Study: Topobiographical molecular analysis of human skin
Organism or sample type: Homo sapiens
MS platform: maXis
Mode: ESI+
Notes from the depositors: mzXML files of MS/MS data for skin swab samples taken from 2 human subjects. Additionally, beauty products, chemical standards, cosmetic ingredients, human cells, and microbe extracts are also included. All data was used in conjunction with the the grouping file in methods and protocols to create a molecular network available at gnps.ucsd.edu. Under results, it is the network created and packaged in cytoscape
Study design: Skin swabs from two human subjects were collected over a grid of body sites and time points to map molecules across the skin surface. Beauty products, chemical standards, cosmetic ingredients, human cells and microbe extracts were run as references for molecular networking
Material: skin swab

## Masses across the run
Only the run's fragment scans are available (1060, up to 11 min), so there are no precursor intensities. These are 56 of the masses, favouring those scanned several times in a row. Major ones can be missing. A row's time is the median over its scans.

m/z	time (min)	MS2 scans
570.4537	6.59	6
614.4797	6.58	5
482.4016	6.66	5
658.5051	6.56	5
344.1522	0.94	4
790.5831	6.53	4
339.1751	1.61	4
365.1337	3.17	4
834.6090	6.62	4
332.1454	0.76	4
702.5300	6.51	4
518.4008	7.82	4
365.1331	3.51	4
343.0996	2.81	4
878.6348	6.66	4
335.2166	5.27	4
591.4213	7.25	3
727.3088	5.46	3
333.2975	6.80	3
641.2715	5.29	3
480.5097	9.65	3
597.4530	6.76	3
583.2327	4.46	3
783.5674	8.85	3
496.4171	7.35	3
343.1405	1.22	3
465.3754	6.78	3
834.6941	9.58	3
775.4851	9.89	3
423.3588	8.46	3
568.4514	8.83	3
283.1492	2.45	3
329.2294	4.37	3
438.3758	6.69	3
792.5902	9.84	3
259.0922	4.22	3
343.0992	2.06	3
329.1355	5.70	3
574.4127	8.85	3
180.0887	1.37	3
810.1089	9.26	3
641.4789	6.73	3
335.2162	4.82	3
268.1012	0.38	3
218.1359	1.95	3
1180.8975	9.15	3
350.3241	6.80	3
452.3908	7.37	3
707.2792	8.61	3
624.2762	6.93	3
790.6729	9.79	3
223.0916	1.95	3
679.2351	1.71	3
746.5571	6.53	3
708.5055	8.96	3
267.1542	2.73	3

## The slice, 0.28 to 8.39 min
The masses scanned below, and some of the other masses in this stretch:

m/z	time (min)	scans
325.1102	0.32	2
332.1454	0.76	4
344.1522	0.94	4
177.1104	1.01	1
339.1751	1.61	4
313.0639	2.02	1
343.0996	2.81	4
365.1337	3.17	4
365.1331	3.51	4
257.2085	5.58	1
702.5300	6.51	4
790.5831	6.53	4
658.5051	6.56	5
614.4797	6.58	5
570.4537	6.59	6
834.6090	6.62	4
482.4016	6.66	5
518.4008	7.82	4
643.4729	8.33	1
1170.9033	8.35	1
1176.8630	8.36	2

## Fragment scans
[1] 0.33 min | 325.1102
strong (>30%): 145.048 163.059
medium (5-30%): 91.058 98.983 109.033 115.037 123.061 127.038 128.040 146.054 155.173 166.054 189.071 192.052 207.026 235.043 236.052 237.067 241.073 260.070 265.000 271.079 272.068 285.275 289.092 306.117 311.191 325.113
Tentative composition C12H21O10+.
Peaks:
325.113 = precursor
289.092 = C12H17O8+ (loss of 2 H2O)
271.079 = C12H15O7+ (loss of 3 H2O)
235.043 = C8H11O8+ (loss of C4H10O2)
207.026 = C10H7O5+
163.059 = C6H11O5+
145.048 = C6H9O4+
127.038 = C6H7O3+
115.037 = C5H7O3+

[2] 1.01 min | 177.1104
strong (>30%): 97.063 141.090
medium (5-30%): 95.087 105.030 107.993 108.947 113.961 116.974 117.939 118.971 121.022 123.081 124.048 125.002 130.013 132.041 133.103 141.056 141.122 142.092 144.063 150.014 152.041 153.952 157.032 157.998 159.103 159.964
Tentative composition C8H17O4+.
Peaks:
141.090 = C8H13O2+ (loss of 2 H2O)
123.081 = C8H11O+ (loss of 3 H2O)
97.063 = C6H9O+

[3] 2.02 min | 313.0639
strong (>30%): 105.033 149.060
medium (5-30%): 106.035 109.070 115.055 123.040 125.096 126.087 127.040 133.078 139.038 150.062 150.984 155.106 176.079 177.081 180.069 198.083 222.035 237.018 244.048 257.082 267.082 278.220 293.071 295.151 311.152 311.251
Tentative composition C16H13N2O3S+.
Peaks:
222.035 = C14H8NS+ (loss of C2H5NO3)
149.060 = C9H9O2+
139.038 = C7H7O3+
115.055 = C9H7+
105.033 = C7H5O+

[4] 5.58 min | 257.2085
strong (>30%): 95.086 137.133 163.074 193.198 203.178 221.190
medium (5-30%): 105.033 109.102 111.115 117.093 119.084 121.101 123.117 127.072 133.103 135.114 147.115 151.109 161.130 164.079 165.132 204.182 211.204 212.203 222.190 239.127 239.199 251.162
Tentative composition C15H29O3+. This ion alone may not settle the call.

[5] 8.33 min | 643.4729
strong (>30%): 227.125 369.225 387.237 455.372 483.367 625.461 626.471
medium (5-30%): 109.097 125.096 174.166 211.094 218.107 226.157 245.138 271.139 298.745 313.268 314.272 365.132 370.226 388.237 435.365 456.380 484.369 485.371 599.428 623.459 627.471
Tentative composition C36H67O9+.
Peaks:
625.461 = C36H65O8+ (loss of H2O)
483.367 = C28H51O6+
455.372 = C27H51O5+
435.365 = C24H51O6+
387.237 = C20H35O7+
369.225 = C20H33O6+
313.268 = C19H37O3+
271.139 = C10H23O8+
245.138 = C12H21O5+
227.125 = C12H19O4+
211.094 = C11H15O4+
125.096 = C8H13O+

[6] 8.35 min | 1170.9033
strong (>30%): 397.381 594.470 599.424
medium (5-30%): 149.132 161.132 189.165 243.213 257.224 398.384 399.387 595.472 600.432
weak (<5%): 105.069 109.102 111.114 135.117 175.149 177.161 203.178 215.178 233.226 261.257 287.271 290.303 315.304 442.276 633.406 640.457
Tentative composition C70H124NO12+. This ion alone may not settle the call. Some main peaks are unassigned, so the spectrum may be mixed.

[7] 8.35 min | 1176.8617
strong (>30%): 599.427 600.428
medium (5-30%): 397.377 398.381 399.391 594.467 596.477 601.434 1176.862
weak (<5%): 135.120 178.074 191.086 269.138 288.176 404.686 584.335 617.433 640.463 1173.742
Tentative composition C70H120NaO12+. What was isolated is the M+1 isotope of that ion.

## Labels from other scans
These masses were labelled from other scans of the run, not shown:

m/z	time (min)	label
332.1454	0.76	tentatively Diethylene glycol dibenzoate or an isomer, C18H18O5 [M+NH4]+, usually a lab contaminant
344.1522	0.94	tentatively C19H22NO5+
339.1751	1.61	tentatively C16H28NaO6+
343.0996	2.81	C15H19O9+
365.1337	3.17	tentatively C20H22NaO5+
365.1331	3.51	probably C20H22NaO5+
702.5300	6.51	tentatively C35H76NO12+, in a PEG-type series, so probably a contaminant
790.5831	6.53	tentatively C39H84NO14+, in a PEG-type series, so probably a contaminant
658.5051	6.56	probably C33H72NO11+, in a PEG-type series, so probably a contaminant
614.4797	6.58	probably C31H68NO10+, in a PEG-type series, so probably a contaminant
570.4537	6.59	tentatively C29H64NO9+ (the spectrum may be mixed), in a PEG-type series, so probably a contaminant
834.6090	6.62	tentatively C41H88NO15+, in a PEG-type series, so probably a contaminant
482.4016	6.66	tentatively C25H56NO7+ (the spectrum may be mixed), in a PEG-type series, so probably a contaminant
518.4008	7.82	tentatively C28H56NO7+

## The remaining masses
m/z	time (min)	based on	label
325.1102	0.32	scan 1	tentatively C12H21O10+
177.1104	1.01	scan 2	tentatively C8H17O4+
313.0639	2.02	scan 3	tentatively C16H13N2O3S+
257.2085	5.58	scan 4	tentatively C15H29O3+
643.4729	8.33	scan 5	tentatively C36H67O9+
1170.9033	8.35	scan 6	tentatively C70H124NO12+ (the spectrum may be mixed)
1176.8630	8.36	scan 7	perhaps an isotope peak of C70H120NaO12+